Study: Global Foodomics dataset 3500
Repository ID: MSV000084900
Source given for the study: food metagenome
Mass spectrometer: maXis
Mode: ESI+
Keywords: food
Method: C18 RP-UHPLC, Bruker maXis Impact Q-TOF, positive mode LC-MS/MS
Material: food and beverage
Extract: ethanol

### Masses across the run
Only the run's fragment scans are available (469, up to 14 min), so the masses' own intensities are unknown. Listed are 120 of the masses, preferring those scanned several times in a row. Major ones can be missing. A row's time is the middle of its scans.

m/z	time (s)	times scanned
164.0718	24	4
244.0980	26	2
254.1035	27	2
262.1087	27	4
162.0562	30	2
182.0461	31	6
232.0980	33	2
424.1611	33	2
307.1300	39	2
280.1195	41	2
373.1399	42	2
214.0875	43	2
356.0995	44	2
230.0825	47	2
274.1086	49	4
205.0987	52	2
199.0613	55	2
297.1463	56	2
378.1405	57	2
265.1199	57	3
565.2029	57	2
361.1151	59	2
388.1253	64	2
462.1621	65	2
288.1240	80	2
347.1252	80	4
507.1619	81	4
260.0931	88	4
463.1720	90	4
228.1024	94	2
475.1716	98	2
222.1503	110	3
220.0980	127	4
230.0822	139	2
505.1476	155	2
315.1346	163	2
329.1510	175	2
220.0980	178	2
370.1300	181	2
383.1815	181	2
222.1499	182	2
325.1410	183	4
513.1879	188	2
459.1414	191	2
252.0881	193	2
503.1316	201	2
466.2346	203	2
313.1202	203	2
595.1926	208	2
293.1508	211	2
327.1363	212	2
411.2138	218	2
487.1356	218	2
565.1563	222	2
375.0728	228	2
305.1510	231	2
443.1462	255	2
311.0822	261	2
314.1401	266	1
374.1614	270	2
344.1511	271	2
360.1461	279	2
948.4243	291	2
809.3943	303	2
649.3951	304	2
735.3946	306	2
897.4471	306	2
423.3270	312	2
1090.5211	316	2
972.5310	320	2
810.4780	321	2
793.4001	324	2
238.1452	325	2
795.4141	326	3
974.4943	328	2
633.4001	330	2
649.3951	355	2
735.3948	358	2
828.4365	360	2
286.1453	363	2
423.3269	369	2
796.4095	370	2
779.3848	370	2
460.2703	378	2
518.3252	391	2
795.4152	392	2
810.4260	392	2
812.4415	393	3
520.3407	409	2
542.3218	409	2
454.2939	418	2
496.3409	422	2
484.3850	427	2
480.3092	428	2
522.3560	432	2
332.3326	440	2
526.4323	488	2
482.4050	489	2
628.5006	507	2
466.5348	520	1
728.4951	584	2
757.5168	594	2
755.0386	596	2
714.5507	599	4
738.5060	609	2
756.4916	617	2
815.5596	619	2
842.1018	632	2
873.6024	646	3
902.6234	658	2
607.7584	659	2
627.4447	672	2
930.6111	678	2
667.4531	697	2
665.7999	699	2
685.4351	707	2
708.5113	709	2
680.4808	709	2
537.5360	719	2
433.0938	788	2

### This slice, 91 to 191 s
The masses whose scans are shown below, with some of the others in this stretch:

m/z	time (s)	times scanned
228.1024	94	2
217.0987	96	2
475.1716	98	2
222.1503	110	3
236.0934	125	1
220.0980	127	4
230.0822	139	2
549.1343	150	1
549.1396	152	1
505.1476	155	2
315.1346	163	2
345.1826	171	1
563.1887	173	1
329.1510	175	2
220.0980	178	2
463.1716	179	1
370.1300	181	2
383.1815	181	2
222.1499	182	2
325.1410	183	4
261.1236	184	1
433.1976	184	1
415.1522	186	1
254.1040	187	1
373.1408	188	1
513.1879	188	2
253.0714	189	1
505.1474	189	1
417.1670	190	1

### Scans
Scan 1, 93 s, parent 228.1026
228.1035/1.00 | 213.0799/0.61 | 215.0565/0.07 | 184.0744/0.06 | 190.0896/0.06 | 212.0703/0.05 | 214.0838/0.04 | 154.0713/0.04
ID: C14H14NO2+; most likely C14H13NO2 as [M+H]+. No structure assigned. Estimated probability 0.75.
Annotated peaks:
  190.0896 C11H12NO2+ loss of C3H2
  212.0703 C13H10NO2+ loss of CH4
  228.1035 precursor

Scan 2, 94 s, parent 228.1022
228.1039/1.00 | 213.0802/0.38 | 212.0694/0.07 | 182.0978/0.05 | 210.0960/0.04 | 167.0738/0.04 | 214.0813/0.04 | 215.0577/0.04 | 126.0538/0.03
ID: C14H14NO2+; most likely C14H13NO2 as [M+H]+. No structure assigned. Estimated probability 0.74.
Annotated peaks:
  182.0978 C13H12N+ loss of CH2O2
  228.1039 precursor

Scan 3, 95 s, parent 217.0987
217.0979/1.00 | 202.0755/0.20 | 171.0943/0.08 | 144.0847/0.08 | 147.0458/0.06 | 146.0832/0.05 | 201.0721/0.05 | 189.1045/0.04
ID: Tentative composition C12H13N2O2+. Estimated probability 0.86.
Annotated peaks:
  147.0458 C9H7O2+ loss of C3H6N2
  171.0943 C11H11N2+ loss of CH2O2
  189.1045 C11H13N2O+ loss of CO
  217.0979 precursor

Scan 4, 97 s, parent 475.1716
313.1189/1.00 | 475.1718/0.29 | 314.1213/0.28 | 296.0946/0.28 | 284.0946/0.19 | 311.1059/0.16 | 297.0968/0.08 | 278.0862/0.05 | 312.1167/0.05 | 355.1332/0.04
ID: Mass differences fit C6H10O5 to 313.1189. Tentative formulas, best first: C23H27N2O9+, score 0.10.

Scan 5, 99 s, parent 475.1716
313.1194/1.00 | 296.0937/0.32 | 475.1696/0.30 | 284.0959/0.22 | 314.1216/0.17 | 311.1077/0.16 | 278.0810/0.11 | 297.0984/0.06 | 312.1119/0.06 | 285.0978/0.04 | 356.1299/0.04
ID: Mass differences fit C6H10O5 to 313.1194. Tentative formulas, best first: C23H27N2O9+, score 0.12.

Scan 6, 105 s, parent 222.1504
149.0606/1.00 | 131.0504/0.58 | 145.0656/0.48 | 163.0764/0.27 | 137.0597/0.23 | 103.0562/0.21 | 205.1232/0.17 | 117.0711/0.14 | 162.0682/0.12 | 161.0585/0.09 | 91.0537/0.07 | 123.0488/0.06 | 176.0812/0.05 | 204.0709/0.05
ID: The ion is C13H20NO2+. Estimated probability 1.00.
Annotated peaks:
  91.0537 C7H7+
  103.0562 C8H7+
  117.0711 C9H9+
  137.0597 C8H9O2+ loss of C5H11N
  145.0656 C10H9O+
  149.0606 C9H9O2+ loss of C4H11N
  163.0764 C10H11O2+ loss of C3H9N
  205.1232 C13H17O2+ loss of NH3

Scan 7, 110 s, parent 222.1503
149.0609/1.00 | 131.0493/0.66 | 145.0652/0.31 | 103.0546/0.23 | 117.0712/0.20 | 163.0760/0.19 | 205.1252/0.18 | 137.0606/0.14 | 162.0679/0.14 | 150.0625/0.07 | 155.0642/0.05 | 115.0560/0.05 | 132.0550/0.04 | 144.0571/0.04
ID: The ion is C13H20NO2+. Estimated probability 1.00. Likely class: Tetrahydroisoquinolines.
Annotated peaks:
  103.0546 C8H7+
  115.0560 C9H7+
  117.0712 C9H9+
  137.0606 C8H9O2+ loss of C5H11N
  145.0652 C10H9O+
  149.0609 C9H9O2+ loss of C4H11N
  163.0760 C10H11O2+ loss of C3H9N
  205.1252 C13H17O2+ loss of NH3

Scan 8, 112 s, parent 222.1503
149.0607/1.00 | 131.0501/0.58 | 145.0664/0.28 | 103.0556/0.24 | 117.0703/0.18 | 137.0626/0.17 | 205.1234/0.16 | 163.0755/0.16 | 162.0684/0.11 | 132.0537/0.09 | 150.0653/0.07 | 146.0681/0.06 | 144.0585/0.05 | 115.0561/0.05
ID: The ion is C13H20NO2+. Estimated probability 1.00. Likely class: Tetrahydroisoquinolines.
Annotated peaks:
  103.0556 C8H7+
  115.0561 C9H7+
  117.0703 C9H9+
  137.0626 C8H9O2+ loss of C5H11N
  145.0664 C10H9O+
  149.0607 C9H9O2+ loss of C4H11N
  163.0755 C10H11O2+ loss of C3H9N
  205.1234 C13H17O2+ loss of NH3

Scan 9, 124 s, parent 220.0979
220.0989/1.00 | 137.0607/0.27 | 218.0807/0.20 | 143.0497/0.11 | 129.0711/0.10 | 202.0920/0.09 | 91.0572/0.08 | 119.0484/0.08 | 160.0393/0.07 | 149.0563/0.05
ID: The ion is C12H14NO3+. Estimated probability 1.00.
Annotated peaks:
  119.0484 C8H7O+
  129.0711 C10H9+ loss of C2H5NO3
  137.0607 C8H9O2+ loss of C4H5NO
  143.0497 C10H7O+ loss of C2H7NO2
  160.0393 C9H6NO2+ loss of C3H8O
  220.0989 precursor

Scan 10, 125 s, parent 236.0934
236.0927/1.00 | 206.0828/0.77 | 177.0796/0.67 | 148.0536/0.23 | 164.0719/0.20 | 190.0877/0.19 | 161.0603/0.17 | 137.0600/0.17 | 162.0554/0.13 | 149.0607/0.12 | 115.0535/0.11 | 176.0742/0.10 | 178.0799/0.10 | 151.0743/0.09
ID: C12H14NO4+; most likely C12H13NO4 as [M+H]+. No structure assigned. Estimated probability 0.85.
Annotated peaks:
  115.0535 C9H7+
  137.0600 C8H9O2+ loss of C4H5NO2
  149.0607 C9H9O2+ loss of C3H5NO2
  161.0603 C10H9O2+ loss of C2H5NO2
  162.0554 C9H8NO2+ loss of C3H6O2
  164.0719 C9H10NO2+ loss of C3H4O2
  190.0877 C11H12NO2+ loss of CH2O2
  206.0828 C11H12NO3+ loss of CH2O
  236.0927 precursor
Chance of each structure for C12H13NO4 [M+H]+:
  O=C1COCC2c3cc(O)c(O)cc3CCN12 (in silico): 0.14
  O=CN1CCc2cc(O)c(O)cc2C12COC2 (in silico): 0.05
  other: 0.81

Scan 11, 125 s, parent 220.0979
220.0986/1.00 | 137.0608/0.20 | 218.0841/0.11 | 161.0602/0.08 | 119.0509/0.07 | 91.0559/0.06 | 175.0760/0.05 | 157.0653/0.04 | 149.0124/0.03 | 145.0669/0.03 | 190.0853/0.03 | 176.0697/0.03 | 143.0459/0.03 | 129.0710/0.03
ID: The ion is C12H14NO3+. Estimated probability 1.00.
Annotated peaks:
  91.0559 C7H7+
  119.0509 C8H7O+
  129.0710 C10H9+ loss of C2H5NO3
  137.0608 C8H9O2+ loss of C4H5NO
  145.0669 C10H9O+ loss of C2H5NO2
  157.0653 C11H9O+ loss of CH5NO2
  161.0602 C10H9O2+ loss of C2H5NO
  175.0760 C11H11O2+ loss of CH3NO
  220.0986 precursor

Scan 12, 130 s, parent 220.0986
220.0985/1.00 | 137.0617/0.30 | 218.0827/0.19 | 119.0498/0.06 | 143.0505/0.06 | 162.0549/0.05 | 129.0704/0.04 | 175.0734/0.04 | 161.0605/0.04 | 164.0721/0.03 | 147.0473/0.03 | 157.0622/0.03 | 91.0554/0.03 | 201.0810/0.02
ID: The ion is C12H14NO3+. Estimated probability 1.00.
Annotated peaks:
  91.0554 C7H7+
  119.0498 C8H7O+
  129.0704 C10H9+ loss of C2H5NO3
  137.0617 C8H9O2+ loss of C4H5NO
  143.0505 C10H7O+ loss of C2H7NO2
  161.0605 C10H9O2+ loss of C2H5NO
  162.0549 C9H8NO2+ loss of C3H6O
  164.0721 C9H10NO2+ loss of C3H4O
  220.0985 precursor

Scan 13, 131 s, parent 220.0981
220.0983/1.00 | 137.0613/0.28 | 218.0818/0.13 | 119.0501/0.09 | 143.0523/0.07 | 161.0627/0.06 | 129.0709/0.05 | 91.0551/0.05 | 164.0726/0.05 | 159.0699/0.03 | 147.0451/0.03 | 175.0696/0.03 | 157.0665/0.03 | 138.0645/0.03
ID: The ion is C12H14NO3+. Estimated probability 1.00.
Annotated peaks:
  91.0551 C7H7+
  119.0501 C8H7O+
  129.0709 C10H9+ loss of C2H5NO3
  137.0613 C8H9O2+ loss of C4H5NO
  147.0451 C9H7O2+ loss of C3H7NO
  157.0665 C11H9O+ loss of CH5NO2
  161.0627 C10H9O2+ loss of C2H5NO
  164.0726 C9H10NO2+ loss of C3H4O
  220.0983 precursor

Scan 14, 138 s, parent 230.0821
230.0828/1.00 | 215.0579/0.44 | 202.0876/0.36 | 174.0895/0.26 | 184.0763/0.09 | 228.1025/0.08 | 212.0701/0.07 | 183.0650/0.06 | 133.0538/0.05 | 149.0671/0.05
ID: C13H12NO3+; most likely C13H11NO3 as [M+H]+. No structure assigned. Estimated probability 0.81.
Annotated peaks:
  184.0763 C12H10NO+ loss of CH2O2
  202.0876 C12H12NO2+ loss of CO
  212.0701 C13H10NO2+ loss of H2O
  230.0828 precursor

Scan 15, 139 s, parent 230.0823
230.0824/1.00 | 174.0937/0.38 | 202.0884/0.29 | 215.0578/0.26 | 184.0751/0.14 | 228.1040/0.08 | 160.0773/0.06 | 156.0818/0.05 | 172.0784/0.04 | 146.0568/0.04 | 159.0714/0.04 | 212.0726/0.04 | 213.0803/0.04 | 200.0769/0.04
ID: C13H12NO3+ fits the precursor's mass; [M+H]+ of C13H11NO3. Structure not assigned.
Annotated peaks:
  156.0818 C11H10N+ loss of C2H2O3
  160.0773 C10H10NO+ loss of C3H2O2
  172.0784 C11H10NO+ loss of C2H2O2
  174.0937 C11H12NO+ loss of C2O2
  184.0751 C12H10NO+ loss of CH2O2
  202.0884 C12H12NO2+ loss of CO
  212.0726 C13H10NO2+ loss of H2O
  230.0824 precursor

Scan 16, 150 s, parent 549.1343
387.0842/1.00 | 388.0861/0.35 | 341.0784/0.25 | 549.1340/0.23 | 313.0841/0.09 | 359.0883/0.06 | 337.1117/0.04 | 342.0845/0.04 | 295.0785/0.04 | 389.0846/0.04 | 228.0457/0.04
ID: C24H25N2O13+; most likely C24H24N2O13 as [M+H]+. No structure assigned. Estimated probability 0.81.
Annotated peaks:
  313.0841 C16H13N2O5+
  341.0784 C17H13N2O6+
  387.0842 C18H15N2O8+
  549.1340 precursor
Chance of each structure for C24H24N2O13 [M+H]+:
  Neobetanin, O=C(O)c1cc(C=CN2c3cc(O)c(OC4OC(CO)C(O)C(O)C4O)cc3CC2C(=O)O)cc(C(=O)O)n1: 0.42
  other: 0.58

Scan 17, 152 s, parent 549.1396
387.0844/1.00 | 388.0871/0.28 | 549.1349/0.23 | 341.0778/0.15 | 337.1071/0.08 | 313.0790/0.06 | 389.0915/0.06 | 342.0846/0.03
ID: C24H25N2O13+; most likely C24H24N2O13 as [M+H]+. No structure assigned. Estimated probability 0.81.
Annotated peaks:
  313.0790 C10H17O11+
  387.0844 C18H15N2O8+
  549.1349 precursor
Chance of each structure for C24H24N2O13 [M+H]+:
  Neobetanin, O=C(O)c1cc(C=CN2c3cc(O)c(OC4OC(CO)C(O)C(O)C4O)cc3CC2C(=O)O)cc(C(=O)O)n1: 0.42
  other: 0.58

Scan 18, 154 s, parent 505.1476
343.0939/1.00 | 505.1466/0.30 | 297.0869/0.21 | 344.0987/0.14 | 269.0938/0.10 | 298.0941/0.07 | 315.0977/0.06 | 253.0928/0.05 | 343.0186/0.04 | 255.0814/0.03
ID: C23H25N2O11+; most likely C23H24N2O11 as [M+H]+. No structure assigned. Estimated probability 0.83.
Annotated peaks:
  253.0928 C9H17O8+
  269.0938 C15H13N2O3+
  298.0941 C13H16NO7+
  343.0939 C17H15N2O6+
  505.1466 precursor
Chance of each structure for C23H24N2O11 [M+H]+:
  O=C(O)c1cc(C=CN2CCc3cc(OC4OC(CO)C(O)C(O)C4O)c(O)cc32)cc(C(=O)O)n1: 0.11
  O=C(O)c1cc(C=CN2c3cc(O)c(OC4OC(CO)C(O)C(O)C4O)cc3CC2C(=O)O)ccn1: 0.10
  other: 0.79

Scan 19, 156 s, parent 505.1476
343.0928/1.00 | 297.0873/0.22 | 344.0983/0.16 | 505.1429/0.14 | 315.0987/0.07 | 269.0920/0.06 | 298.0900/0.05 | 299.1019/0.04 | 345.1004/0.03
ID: C23H25N2O11+; most likely C23H24N2O11 as [M+H]+. No structure assigned. Estimated probability 0.83.
Annotated peaks:
  269.0920 C15H13N2O3+
  315.0987 C16H15N2O5+
  343.0928 C17H15N2O6+
Chance of each structure for C23H24N2O11 [M+H]+:
  O=C(O)c1cc(C=CN2CCc3cc(OC4OC(CO)C(O)C(O)C4O)c(O)cc32)cc(C(=O)O)n1: 0.11
  O=C(O)c1cc(C=CN2c3cc(O)c(OC4OC(CO)C(O)C(O)C4O)cc3CC2C(=O)O)ccn1: 0.10
  other: 0.79

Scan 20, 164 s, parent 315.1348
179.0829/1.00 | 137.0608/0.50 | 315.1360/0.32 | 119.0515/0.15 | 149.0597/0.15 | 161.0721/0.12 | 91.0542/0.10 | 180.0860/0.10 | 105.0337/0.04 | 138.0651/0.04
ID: C17H19N2O4+; most likely C17H18N2O4 as [M+H]+. No structure assigned. This scan alone may not settle the call. Estimated probability 0.82.
Annotated peaks:
  91.0542 C7H7+
  105.0337 C7H5O+
  119.0515 C8H7O+
  137.0608 C8H9O2+
  149.0597 C9H9O2+
  161.0721 C9H9N2O+
  179.0829 C9H11N2O2+
  315.1360 precursor

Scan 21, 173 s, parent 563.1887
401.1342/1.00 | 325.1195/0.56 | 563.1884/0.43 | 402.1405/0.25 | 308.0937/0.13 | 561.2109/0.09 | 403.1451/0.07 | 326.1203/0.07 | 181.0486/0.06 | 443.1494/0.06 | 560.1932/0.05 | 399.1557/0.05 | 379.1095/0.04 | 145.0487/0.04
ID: Mass differences fit C6H10O5 to 401.1342. Tentative formulas, best first: C26H36BrN4O5+, score 0.09.

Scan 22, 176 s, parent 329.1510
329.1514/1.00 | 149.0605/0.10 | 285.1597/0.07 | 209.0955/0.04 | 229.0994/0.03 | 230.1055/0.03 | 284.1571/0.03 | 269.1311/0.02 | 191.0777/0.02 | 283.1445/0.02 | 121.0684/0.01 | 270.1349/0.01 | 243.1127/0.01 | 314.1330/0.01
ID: Tentative composition C18H21N2O4+. Estimated probability 0.75.
Annotated peaks:
  149.0605 C9H9O2+
  229.0994 C13H13N2O2+
  243.1127 C14H15N2O2+ loss of C4H6O2
  269.1311 C16H17N2O2+ loss of C2H4O2
  283.1445 C17H19N2O2+ loss of CH2O2
  285.1597 C17H21N2O2+ loss of CO2
  329.1514 precursor
Chance of each structure for C18H20N2O4 [M+H]+:
  2-ethoxy-N'-(2-ethoxybenzoyl)benzohydrazide, CCOc1ccccc1C(=O)NNC(=O)c1ccccc1OCC: 0.10
  other: 0.90

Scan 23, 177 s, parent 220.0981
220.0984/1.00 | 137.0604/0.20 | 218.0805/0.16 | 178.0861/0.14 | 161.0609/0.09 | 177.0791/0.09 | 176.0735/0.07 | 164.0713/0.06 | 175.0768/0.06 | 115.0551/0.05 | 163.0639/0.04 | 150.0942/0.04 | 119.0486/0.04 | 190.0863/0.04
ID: Tentative composition C12H14NO3+. Estimated probability 0.68.
Annotated peaks:
  115.0551 C9H7+
  119.0486 C8H7O+
  137.0604 C8H9O2+ loss of C4H5NO
  150.0942 C9H12NO+ loss of C3H2O2
  161.0609 C10H9O2+ loss of C2H5NO
  164.0713 C9H10NO2+ loss of C3H4O
  175.0768 C11H11O2+ loss of CH3NO
  176.0735 C10H10NO2+ loss of C2H4O
  178.0861 C10H12NO2+ loss of C2H2O
  190.0863 C11H12NO2+ loss of CH2O
  220.0984 precursor

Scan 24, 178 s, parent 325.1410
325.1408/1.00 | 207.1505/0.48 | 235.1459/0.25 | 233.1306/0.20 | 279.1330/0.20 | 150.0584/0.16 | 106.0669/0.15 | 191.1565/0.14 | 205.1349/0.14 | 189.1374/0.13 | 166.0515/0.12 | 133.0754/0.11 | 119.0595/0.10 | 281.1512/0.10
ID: C15H21N2O6+; most likely C15H20N2O6 as [M+H]+. No structure assigned. Estimated probability 0.95.
Annotated peaks:
  106.0669 C7H8N+
  133.0754 C8H9N2+
  166.0515 C8H8NO3+
  191.1565 C12H19N2+
  205.1349 C12H17N2O+
  207.1505 C12H19N2O+
  233.1306 C13H17N2O2+ loss of C2H4O4
  235.1459 C13H19N2O2+ loss of C2H2O4
  279.1330 C14H19N2O4+ loss of CH2O2
  281.1512 C14H21N2O4+ loss of CO2
  325.1408 precursor
Chance of each structure for C15H20N2O6 [M+H]+:
  CCC(C)C(N=CC=C1C=C(C(=O)O)NC(C(=O)O)C1)C(=O)O: 0.39
  CC(C)CC(N=CC=C1C=C(C(=O)O)NC(C(=O)O)C1)C(=O)O: 0.09
  other: 0.52

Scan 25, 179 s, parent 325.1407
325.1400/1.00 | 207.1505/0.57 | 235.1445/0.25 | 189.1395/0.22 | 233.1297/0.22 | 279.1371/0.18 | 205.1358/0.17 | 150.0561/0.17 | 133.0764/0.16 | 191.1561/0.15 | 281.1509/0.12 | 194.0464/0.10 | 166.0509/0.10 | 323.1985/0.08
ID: C15H21N2O6+; most likely C15H20N2O6 as [M+H]+. No structure assigned. Estimated probability 0.95. Likely class: Carboxylic acids and derivatives.
Annotated peaks:
  133.0764 C8H9N2+
  150.0561 C8H8NO2+
  166.0509 C8H8NO3+
  189.1395 C12H17N2+
  191.1561 C12H19N2+
  194.0464 C9H8NO4+
  205.1358 C12H17N2O+
  207.1505 C12H19N2O+
  233.1297 C13H17N2O2+ loss of C2H4O4
  235.1445 C13H19N2O2+ loss of C2H2O4
  279.1371 C14H19N2O4+ loss of CH2O2
  281.1509 C14H21N2O4+ loss of CO2
  325.1400 precursor
Chance of each structure for C15H20N2O6 [M+H]+:
  CCC(C)C(N=CC=C1C=C(C(=O)O)NC(C(=O)O)C1)C(=O)O: 0.39
  CC(C)CC(N=CC=C1C=C(C(=O)O)NC(C(=O)O)C1)C(=O)O: 0.09
  other: 0.52

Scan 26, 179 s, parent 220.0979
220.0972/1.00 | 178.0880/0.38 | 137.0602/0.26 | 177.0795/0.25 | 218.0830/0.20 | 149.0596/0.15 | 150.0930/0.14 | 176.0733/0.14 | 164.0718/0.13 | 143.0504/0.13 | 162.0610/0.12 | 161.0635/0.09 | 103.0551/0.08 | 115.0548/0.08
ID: Tentative composition C12H14NO3+. Estimated probability 0.68.
Annotated peaks:
  103.0551 C8H7+
  115.0548 C9H7+
  137.0602 C8H9O2+ loss of C4H5NO
  143.0504 C10H7O+ loss of C2H7NO2
  149.0596 C9H9O2+ loss of C3H5NO
  150.0930 C9H12NO+ loss of C3H2O2
  164.0718 C9H10NO2+ loss of C3H4O
  176.0733 C10H10NO2+ loss of C2H4O
  178.0880 C10H12NO2+ loss of C2H2O
  220.0972 precursor

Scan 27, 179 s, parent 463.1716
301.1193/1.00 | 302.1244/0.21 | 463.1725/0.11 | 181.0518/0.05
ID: C22H27N2O9+; most likely C22H26N2O9 as [M+H]+. No structure assigned. This scan alone may not settle the call. Estimated probability 0.86.
Annotated peaks:
  181.0518 C9H9O4+
  301.1193 C16H17N2O4+
  463.1725 precursor

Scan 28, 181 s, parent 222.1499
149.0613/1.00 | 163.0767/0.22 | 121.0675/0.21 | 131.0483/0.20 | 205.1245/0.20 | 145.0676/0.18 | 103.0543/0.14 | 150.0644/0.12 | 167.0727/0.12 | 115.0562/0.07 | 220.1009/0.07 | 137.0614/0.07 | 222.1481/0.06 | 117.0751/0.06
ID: The ion is C13H20NO2+. Estimated probability 1.00.
Annotated peaks:
  103.0543 C8H7+
  115.0562 C9H7+
  121.0675 C8H9O+
  137.0614 C8H9O2+ loss of C5H11N
  145.0676 C10H9O+
  149.0613 C9H9O2+ loss of C4H11N
  163.0767 C10H11O2+ loss of C3H9N
  205.1245 C13H17O2+ loss of NH3
  222.1481 precursor

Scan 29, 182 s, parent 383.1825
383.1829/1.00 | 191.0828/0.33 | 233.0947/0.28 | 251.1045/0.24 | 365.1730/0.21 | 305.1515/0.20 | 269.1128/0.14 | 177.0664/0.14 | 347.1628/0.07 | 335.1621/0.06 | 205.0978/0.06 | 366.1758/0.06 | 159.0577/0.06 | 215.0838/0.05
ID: C18H27N2O7+; most likely C18H26N2O7 as [M+H]+. No structure assigned. Estimated probability 0.72.
Annotated peaks:
  159.0577 C9H7N2O+
  177.0664 C9H9N2O2+
  191.0828 C10H11N2O2+
  205.0978 C11H13N2O2+
  233.0947 C12H13N2O3+
  251.1045 C12H15N2O4+
  269.1128 C12H17N2O5+
  305.1515 C16H21N2O4+ loss of C2H6O3
  335.1621 C17H23N2O5+ loss of CH4O2
  347.1628 C18H23N2O5+ loss of 2 H2O
  365.1730 C18H25N2O6+ loss of H2O
  383.1829 precursor

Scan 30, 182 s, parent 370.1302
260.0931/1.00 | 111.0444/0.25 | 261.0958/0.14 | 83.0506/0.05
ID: Tentatively herniarin, COc1ccc2ccc(=O)oc2c1 or a related isomer (C10H8O3, [2M+NH4]+). Another ion of the same compound would help confirm this. Estimated probability 0.53.
Annotated peaks:
  83.0506 C5H7O+
  111.0444 C6H7O2+
  260.0931 C14H14NO4+

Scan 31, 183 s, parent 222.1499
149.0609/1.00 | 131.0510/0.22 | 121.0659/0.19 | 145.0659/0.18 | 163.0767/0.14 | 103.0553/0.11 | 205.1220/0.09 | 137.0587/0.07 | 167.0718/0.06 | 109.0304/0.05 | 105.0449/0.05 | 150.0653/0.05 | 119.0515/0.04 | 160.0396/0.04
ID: The ion is C13H20NO2+. Estimated probability 1.00.
Annotated peaks:
  103.0553 C8H7+
  109.0304 C6H5O2+
  119.0515 C8H7O+
  121.0659 C8H9O+
  145.0659 C10H9O+
  149.0609 C9H9O2+ loss of C4H11N
  163.0767 C10H11O2+ loss of C3H9N
  205.1220 C13H17O2+ loss of NH3

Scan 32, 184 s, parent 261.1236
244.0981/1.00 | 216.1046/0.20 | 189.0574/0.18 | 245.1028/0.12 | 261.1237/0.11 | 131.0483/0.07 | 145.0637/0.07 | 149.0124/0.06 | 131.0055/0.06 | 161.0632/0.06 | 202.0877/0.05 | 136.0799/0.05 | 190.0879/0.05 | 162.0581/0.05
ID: C14H17N2O3+; most likely C14H16N2O3 as [M+H]+. No structure assigned. Estimated probability 0.73.
Annotated peaks:
  131.0483 C9H7O+
  145.0637 C5H9N2O3+
  162.0581 C9H8NO2+ loss of C5H9NO
  189.0574 C11H9O3+ loss of C3H8N2
  190.0879 C11H12NO2+ loss of C3H5NO
  202.0877 C12H12NO2+ loss of C2H5NO
  216.1046 C13H14NO2+ loss of CH3NO
  244.0981 C14H14NO3+ loss of NH3
  261.1237 precursor

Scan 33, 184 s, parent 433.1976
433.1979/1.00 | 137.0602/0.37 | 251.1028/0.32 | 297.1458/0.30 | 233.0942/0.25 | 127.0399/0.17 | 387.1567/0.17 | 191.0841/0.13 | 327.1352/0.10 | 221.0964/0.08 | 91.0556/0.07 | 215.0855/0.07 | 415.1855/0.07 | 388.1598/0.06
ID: Mass differences fit H2O to 415.1855, C2H6O to 387.1567. Tentative formulas, best first: C22H29N2O7+, score 0.59. If right, neutral C22H28N2O7, [M+H]+. If C22H29N2O7+: assigned product ions: 415.1855 C22H27N2O6+, 387.1567 C20H23N2O6+, 327.1352 C18H19N2O4+, 297.1458 C14H21N2O5+, 251.1028 C12H15N2O4+, 233.0942 C12H13N2O3+, 191.0841 C10H11N2O2+, 137.0602 C8H9O2+, 127.0399 C6H7O3+, 91.0556 C7H7+.

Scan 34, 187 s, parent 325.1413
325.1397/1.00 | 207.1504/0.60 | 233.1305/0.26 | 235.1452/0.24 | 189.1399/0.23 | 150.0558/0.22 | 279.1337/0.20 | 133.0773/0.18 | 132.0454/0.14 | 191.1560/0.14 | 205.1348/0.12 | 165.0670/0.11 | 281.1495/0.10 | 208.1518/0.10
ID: C15H21N2O6+; most likely C15H20N2O6 as [M+H]+. No structure assigned. Estimated probability 0.97. Likely class: Carboxylic acids and derivatives.
Annotated peaks:
  132.0454 C8H6NO+
  133.0773 C8H9N2+
  150.0558 C8H8NO2+
  165.0670 C8H9N2O2+
  189.1399 C12H17N2+
  191.1560 C12H19N2+
  205.1348 C12H17N2O+
  207.1504 C12H19N2O+
  233.1305 C13H17N2O2+ loss of C2H4O4
  235.1452 C13H19N2O2+ loss of C2H2O4
  279.1337 C14H19N2O4+ loss of CH2O2
  281.1495 C14H21N2O4+ loss of CO2
  325.1397 precursor
Chance of each structure for C15H20N2O6 [M+H]+:
  CCC(C)C(N=CC=C1C=C(C(=O)O)NC(C(=O)O)C1)C(=O)O: 0.39
  CC(C)CC(N=CC=C1C=C(C(=O)O)NC(C(=O)O)C1)C(=O)O: 0.09
  other: 0.52

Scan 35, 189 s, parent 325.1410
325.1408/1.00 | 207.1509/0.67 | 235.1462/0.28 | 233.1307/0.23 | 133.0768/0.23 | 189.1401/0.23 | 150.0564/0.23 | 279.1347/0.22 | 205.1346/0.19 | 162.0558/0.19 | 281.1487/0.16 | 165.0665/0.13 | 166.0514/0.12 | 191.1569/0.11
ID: C15H21N2O6+; most likely C15H20N2O6 as [M+H]+. No structure assigned. Estimated probability 0.97. Likely class: Carboxylic acids and derivatives.
Annotated peaks:
  133.0768 C8H9N2+
  150.0564 C8H8NO2+
  162.0558 C9H8NO2+
  165.0665 C8H9N2O2+
  166.0514 C8H8NO3+
  189.1401 C12H17N2+
  191.1569 C12H19N2+
  205.1346 C12H17N2O+
  207.1509 C12H19N2O+
  233.1307 C13H17N2O2+ loss of C2H4O4
  235.1462 C13H19N2O2+ loss of C2H2O4
  279.1347 C14H19N2O4+ loss of CH2O2
  281.1487 C14H21N2O4+ loss of CO2
  325.1408 precursor
Chance of each structure for C15H20N2O6 [M+H]+:
  CCC(C)C(N=CC=C1C=C(C(=O)O)NC(C(=O)O)C1)C(=O)O: 0.39
  CC(C)CC(N=CC=C1C=C(C(=O)O)NC(C(=O)O)C1)C(=O)O: 0.09
  other: 0.52

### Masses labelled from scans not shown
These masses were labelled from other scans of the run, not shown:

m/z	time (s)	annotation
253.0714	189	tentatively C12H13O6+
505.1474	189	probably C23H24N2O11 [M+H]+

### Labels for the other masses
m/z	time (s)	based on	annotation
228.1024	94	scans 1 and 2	probably C14H13NO2 [M+H]+
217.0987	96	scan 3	tentatively C12H13N2O2+
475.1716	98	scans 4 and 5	unassigned
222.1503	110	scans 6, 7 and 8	C13H20NO2+
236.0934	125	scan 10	probably C12H13NO4 [M+H]+
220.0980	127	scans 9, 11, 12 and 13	C12H14NO3+
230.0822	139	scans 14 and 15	probably C13H11NO3 [M+H]+
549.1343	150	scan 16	probably C24H24N2O13 [M+H]+
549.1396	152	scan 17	probably C24H24N2O13 [M+H]+
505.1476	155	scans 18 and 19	probably C23H24N2O11 [M+H]+
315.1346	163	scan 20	probably C17H18N2O4 [M+H]+
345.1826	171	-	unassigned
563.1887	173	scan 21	unassigned
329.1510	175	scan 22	tentatively C18H21N2O4+
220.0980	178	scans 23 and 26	tentatively C12H14NO3+
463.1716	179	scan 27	probably C22H26N2O9 [M+H]+
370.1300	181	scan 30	tentatively herniarin or an isomer, C10H8O3 [2M+NH4]+
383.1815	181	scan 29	probably C18H26N2O7 [M+H]+
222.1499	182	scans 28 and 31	C13H20NO2+
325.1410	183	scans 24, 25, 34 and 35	probably C15H20N2O6 [M+H]+
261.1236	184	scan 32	probably C14H16N2O3 [M+H]+
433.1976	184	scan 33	unassigned
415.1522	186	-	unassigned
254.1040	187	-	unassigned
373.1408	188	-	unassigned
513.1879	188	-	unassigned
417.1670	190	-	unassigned